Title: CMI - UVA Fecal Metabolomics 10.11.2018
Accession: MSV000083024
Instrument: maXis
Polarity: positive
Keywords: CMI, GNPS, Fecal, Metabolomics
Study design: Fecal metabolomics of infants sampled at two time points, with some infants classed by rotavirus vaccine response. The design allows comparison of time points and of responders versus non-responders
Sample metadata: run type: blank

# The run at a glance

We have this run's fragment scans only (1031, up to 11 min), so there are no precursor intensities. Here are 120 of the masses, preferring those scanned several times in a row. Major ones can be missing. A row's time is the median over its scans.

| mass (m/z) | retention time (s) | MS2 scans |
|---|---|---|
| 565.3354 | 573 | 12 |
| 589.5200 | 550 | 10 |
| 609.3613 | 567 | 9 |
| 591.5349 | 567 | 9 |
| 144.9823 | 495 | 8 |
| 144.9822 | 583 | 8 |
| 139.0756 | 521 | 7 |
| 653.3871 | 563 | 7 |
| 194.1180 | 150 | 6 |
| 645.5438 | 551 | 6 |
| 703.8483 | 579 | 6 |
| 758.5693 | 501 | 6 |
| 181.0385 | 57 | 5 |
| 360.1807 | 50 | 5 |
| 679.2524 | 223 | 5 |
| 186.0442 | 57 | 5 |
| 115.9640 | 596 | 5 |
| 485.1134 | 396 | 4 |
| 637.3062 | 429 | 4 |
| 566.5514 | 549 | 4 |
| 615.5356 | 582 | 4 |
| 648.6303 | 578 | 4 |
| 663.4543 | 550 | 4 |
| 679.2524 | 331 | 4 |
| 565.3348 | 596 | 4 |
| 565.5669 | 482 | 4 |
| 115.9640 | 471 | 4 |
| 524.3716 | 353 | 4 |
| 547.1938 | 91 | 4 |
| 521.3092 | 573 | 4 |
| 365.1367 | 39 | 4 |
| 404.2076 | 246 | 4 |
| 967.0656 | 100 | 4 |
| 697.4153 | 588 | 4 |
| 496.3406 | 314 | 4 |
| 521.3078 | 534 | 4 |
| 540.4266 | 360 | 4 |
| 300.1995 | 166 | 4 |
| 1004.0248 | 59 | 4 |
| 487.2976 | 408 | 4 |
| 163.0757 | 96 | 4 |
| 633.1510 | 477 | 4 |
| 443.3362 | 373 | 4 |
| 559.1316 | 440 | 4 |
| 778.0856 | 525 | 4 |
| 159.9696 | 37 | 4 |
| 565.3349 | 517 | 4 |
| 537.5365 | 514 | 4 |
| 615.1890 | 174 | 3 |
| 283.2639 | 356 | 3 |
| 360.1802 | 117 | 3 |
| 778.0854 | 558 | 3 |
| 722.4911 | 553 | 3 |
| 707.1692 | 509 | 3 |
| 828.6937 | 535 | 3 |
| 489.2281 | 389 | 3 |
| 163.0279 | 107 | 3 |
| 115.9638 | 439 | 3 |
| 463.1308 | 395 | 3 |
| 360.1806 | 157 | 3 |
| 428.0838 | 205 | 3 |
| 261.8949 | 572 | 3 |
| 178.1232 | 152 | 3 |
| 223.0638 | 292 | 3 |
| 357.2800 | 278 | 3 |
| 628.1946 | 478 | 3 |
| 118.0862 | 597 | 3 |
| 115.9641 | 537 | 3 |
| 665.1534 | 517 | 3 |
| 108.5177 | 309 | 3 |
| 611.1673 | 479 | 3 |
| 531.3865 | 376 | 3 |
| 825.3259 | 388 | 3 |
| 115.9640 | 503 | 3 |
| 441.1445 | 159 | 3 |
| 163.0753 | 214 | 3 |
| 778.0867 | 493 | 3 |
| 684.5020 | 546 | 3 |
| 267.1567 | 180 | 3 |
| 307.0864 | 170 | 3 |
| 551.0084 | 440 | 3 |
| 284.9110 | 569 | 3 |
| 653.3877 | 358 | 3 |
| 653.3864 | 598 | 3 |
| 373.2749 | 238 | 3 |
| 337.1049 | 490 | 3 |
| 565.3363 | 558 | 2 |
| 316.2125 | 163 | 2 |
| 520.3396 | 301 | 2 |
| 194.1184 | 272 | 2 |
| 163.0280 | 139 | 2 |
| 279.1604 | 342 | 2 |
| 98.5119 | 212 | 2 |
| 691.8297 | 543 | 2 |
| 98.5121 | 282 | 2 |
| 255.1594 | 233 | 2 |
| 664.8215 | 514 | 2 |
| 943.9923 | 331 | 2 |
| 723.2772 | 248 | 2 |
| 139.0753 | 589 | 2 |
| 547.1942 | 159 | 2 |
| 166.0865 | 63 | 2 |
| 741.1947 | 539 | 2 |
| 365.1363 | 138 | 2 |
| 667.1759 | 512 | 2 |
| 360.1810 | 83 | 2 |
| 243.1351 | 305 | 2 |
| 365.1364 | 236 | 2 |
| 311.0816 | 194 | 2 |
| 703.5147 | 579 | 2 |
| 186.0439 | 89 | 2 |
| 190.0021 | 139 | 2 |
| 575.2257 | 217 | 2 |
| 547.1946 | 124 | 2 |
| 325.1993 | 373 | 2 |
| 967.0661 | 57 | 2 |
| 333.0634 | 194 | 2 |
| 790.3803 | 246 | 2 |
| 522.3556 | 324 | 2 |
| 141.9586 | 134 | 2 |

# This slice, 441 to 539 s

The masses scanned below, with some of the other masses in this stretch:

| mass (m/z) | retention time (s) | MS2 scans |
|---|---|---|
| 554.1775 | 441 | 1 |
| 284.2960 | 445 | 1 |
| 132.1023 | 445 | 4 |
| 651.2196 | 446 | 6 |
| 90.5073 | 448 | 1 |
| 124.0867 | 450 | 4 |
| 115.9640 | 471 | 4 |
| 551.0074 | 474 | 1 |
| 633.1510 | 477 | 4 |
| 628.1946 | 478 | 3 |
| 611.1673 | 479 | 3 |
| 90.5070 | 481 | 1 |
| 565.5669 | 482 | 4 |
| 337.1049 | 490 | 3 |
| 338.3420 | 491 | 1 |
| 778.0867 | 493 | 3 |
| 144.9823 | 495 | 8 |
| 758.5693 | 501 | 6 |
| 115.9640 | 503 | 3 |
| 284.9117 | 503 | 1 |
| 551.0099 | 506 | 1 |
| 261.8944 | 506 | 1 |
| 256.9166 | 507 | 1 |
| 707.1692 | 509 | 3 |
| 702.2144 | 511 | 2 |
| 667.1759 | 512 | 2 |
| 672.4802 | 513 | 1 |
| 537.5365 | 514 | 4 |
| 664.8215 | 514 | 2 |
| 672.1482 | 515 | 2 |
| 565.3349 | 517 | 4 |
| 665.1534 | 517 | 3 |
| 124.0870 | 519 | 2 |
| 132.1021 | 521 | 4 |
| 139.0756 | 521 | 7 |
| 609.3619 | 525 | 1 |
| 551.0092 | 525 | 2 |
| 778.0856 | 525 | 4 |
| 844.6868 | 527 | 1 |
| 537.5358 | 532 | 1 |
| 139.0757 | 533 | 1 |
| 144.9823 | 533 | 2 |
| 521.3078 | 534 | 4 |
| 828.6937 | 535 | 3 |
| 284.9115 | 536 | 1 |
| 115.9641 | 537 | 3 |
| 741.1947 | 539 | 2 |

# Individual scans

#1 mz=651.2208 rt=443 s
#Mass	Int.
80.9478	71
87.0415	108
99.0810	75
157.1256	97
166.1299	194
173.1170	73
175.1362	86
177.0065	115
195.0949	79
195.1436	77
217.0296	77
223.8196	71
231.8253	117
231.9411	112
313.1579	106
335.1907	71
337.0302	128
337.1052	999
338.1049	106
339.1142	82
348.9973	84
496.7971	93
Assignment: Best ion formula, uncertain: C36H36NaO10+. This scan alone may not settle the call. Estimated probability 0.78.
Annotated peaks:
  173.1170 C9H17O3+
  99.0810 C6H11O+

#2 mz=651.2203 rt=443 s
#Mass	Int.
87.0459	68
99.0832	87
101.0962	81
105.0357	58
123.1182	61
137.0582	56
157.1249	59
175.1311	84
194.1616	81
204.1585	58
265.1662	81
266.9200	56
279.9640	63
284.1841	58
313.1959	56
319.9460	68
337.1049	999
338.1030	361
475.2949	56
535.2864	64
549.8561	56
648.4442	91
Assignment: Ion formula C36H36NaO10+; adduct and structure open. This scan alone may not settle the call. Estimated probability 0.96.
Annotated peaks:
  337.1049 C18H18NaO5+
  313.1959 C24H25+
  265.1662 C12H25O6+
  137.0582 C6H10NaO2+
  123.1182 C9H15+
  101.0962 C6H13O+

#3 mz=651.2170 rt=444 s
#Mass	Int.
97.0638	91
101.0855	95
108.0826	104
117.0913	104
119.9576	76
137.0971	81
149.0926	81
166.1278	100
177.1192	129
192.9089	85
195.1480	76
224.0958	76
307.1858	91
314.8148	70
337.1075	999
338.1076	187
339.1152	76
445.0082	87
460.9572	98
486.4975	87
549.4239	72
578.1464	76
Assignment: Ion formula C36H36NaO10+; adduct and structure open. This scan alone may not settle the call. Estimated probability 0.90.
Annotated peaks:
  137.0971 C9H13O+
  117.0913 C6H13O2+
  97.0638 C6H9O+

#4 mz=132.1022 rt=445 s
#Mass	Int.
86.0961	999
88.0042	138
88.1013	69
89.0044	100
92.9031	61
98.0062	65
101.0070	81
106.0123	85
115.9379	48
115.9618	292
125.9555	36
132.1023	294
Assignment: Tentatively Leucine, CC(C)CC(N)C(=O)O or a related isomer (C6H13NO2, [M+H]+). Estimated probability 0.51. Class: Carboxylic acids and derivatives.
Annotated peaks:
  132.1023 C6H14NO2+ precursor
  86.0961 C5H12N+ (loss of CH2O2)

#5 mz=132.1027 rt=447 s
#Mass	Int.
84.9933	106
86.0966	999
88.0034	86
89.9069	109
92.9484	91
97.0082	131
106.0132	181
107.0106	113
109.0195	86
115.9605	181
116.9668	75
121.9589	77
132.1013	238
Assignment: Likely formula C6H13NO2 ([M+H]+, ion C6H14NO2+). Estimated probability 0.92. Class: Carboxylic acids and derivatives. This scan alone may not settle the call.
Annotated peaks:
  132.1013 C6H14NO2+ precursor
  86.0966 C5H12N+ (loss of CH2O2)
Possible structures for C6H13NO2 [M+H]+ (probability):
  0.16 Isoleucine, CCC(C)C(N)C(=O)O
  0.04 Leucine, CC(C)CC(N)C(=O)O
  0.80 not listed

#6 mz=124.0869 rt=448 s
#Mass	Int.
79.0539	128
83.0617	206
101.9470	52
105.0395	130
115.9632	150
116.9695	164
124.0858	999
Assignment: Ion formula C6H10N3+; adduct and structure open. This scan alone may not settle the call.

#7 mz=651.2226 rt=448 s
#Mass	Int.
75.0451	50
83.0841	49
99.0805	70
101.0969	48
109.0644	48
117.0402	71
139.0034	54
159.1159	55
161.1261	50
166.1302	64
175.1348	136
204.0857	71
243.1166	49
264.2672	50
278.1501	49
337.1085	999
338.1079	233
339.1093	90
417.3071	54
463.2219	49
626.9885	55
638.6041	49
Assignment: Best ion formula, uncertain: C36H36NaO10+. This scan alone may not settle the call. Estimated probability 0.81.
Annotated peaks:
  463.2219 C30H32NaO3+ (loss of C6H4O7)
  109.0644 C7H9O+
  101.0969 C6H13O+
  99.0805 C6H11O+
  75.0451 C3H7O2+

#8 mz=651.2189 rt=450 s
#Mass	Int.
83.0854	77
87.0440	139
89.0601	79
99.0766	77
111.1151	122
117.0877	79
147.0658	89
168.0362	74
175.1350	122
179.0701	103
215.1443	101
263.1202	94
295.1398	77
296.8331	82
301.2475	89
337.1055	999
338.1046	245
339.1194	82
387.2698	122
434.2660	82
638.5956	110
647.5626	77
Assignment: Best ion formula, uncertain: C36H36NaO10+. This scan alone may not settle the call. Estimated probability 0.78.
Annotated peaks:
  295.1398 C12H23O8+
  215.1443 C15H19O+
  179.0701 C10H11O3+
  147.0658 C6H11O4+
  87.0440 C4H7O2+
  83.0854 C6H11+

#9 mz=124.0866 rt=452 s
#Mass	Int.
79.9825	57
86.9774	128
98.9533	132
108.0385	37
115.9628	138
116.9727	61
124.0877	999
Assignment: Best ion formula, uncertain: C6H10N3+. This scan alone may not settle the call.

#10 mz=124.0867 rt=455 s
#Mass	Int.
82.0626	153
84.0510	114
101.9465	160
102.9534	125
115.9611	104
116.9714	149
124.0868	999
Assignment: Ion formula C6H10N3+; adduct and structure open. This scan alone may not settle the call.

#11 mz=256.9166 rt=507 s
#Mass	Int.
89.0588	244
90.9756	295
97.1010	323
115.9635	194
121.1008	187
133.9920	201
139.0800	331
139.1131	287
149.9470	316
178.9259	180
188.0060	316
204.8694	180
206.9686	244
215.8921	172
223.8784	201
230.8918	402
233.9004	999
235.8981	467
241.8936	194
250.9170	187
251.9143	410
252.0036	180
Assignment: No confident match or formula.

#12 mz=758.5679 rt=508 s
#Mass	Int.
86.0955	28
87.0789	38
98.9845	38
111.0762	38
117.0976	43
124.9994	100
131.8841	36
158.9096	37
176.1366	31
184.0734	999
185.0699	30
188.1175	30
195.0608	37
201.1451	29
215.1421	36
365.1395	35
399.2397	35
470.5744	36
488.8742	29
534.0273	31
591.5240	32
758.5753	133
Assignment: Level 3: PC 34:2 | C42H80NO8P | [M+H]+. Only the total of carbons and double bonds is known.
Annotated peaks:
  758.5753 C42H81NO8P+ precursor
  184.0734 C5H15NO4P+
  124.9994 C2H6O4P+

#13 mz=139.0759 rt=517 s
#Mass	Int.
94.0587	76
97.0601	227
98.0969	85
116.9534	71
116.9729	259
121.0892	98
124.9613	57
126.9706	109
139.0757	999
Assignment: Likely formula C8H10O2 ([M+H]+, ion C8H11O2+).

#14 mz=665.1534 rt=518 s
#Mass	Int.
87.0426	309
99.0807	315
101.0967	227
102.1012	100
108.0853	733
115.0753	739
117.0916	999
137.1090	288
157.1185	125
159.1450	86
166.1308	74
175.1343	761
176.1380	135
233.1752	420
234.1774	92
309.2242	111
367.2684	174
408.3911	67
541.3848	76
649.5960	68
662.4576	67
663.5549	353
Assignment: Unassigned.

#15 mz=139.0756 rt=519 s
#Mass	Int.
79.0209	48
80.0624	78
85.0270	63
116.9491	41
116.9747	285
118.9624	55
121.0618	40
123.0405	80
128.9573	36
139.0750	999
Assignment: Likely formula C8H10O2 ([M+H]+, ion C8H11O2+).

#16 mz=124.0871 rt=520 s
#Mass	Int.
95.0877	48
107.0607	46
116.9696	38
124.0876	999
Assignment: Likely formula C6H9N3 ([M+H]+, ion C6H10N3+).

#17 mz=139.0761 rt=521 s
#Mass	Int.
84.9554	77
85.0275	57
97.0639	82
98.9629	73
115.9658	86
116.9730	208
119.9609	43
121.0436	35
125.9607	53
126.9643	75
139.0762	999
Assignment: Likely formula C8H10O2 ([M+H]+, ion C8H11O2+).

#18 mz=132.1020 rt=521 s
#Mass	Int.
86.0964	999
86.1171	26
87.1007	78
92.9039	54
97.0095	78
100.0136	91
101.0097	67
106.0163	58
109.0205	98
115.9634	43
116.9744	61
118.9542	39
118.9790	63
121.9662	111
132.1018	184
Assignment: Likely formula C6H13NO2 ([M+H]+, ion C6H14NO2+). Estimated probability 0.93. Class: Carboxylic acids and derivatives. This scan alone may not settle the call.
Annotated peaks:
  132.1018 C6H14NO2+ precursor
  86.0964 C5H12N+ (loss of CH2O2)
Possible structures for C6H13NO2 [M+H]+ (probability):
  0.47 Leucine, CC(C)CC(N)C(=O)O
  0.06 Isoleucine, CCC(C)C(N)C(=O)O
  0.47 not listed

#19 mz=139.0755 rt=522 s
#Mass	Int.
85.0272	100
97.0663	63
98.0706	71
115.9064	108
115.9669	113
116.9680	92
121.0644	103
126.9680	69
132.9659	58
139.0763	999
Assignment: Likely formula C8H10O2 ([M+H]+, ion C8H11O2+).

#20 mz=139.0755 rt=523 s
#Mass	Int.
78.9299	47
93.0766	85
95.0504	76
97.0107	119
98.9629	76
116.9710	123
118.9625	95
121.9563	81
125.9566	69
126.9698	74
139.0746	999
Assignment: Best ion formula, uncertain: C8H11O2+.

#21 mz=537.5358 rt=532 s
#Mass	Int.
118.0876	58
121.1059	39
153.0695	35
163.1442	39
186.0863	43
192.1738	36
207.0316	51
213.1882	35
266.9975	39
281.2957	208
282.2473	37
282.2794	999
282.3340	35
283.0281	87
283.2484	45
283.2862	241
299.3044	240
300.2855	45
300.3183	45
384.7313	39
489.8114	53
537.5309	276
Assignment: Tentatively N-[2-(hexadecanoylamino)ethyl]hexadecanamide, CCCCCCCCCCCCCCCC(=O)NCCNC(=O)CCCCCCCCCCCCCCC or a related isomer (C34H68N2O2, [M+H]+). Estimated probability 0.65. Class: Fatty Acyls.
Annotated peaks:
  537.5309 C34H69N2O2+ precursor
  299.3044 C18H39N2O+
  282.2794 C18H36NO+
  281.2957 C18H37N2+
  118.0876 C5H12NO2+

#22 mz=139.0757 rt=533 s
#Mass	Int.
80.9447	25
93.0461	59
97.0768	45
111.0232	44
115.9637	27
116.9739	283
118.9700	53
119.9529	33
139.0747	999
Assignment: Likely formula C8H10O2 ([M+H]+, ion C8H11O2+).

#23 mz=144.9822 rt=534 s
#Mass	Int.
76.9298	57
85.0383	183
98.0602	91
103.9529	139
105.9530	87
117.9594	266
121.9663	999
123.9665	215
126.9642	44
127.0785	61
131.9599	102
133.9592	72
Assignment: Reads as inorganic or metal-containing ion. Estimated probability 0.80.

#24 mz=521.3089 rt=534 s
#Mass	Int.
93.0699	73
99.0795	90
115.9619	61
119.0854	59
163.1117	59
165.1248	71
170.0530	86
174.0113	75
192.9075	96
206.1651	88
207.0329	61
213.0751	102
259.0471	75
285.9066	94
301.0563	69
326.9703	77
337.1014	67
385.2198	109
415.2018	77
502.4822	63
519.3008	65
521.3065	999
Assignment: By mass alone: 119.0854 C9H11+, 93.0699 C7H9+.

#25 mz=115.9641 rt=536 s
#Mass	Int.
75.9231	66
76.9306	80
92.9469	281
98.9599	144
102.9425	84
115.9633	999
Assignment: Reads as inorganic or metal-containing ion. Estimated probability 0.80.

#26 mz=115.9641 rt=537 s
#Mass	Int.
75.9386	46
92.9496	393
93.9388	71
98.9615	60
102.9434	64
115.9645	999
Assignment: Reads as inorganic or metal-containing ion. This scan alone may not settle the call. Estimated probability 0.78.

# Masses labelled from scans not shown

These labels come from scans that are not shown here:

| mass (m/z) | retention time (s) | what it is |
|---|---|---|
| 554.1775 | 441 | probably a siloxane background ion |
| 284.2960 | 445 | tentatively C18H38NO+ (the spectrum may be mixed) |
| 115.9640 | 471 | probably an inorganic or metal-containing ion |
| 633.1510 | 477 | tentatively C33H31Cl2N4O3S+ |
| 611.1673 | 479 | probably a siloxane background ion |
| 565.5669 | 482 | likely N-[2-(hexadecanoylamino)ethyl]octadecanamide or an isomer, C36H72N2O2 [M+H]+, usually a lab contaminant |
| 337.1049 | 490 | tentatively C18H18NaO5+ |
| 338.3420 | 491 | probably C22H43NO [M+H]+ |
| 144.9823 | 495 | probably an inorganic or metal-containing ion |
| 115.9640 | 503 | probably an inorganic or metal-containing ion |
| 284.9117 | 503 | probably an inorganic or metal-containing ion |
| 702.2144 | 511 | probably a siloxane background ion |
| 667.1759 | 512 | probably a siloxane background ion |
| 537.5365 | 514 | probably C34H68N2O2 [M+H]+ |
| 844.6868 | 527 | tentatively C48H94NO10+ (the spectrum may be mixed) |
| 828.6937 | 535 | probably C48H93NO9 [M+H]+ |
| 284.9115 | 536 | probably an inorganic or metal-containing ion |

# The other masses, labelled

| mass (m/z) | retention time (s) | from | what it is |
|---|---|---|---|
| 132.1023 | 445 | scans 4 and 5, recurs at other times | tentatively Leucine or an isomer, C6H13NO2 [M+H]+ (perhaps background, or a peak's tail) |
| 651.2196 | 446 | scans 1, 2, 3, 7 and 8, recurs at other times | tentatively C36H36NaO10+ (perhaps background, or a peak's tail) |
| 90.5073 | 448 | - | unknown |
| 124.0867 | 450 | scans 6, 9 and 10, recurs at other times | probably C6H10N3+ (perhaps background, or a peak's tail) |
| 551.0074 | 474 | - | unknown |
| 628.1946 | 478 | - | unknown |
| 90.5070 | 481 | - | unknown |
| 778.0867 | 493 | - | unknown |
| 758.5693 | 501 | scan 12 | PC 34:2, C42H80NO8P [M+H]+ |
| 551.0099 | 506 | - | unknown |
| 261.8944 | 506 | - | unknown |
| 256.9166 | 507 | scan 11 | unknown |
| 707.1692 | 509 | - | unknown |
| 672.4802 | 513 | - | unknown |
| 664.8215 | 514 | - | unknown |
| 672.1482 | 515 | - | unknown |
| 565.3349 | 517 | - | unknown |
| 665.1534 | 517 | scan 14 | unknown |
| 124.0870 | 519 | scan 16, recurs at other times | probably C6H9N3 [M+H]+ (perhaps background, or a peak's tail) |
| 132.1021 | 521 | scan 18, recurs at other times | probably C6H13NO2 [M+H]+ (perhaps background, or a peak's tail) |
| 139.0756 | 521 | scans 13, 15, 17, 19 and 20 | probably C8H10O2 [M+H]+ |
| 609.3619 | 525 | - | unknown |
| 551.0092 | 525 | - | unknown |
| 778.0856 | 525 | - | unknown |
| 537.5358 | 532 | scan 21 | tentatively N-[2-(hexadecanoylamino)ethyl]hexadecanamide or an isomer, C34H68N2O2 [M+H]+, usually a lab contaminant |
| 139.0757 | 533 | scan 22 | probably C8H10O2 [M+H]+ |
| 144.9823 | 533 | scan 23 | probably an inorganic or metal-containing ion |
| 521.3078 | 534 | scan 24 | unknown |
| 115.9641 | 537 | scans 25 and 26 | probably an inorganic or metal-containing ion |
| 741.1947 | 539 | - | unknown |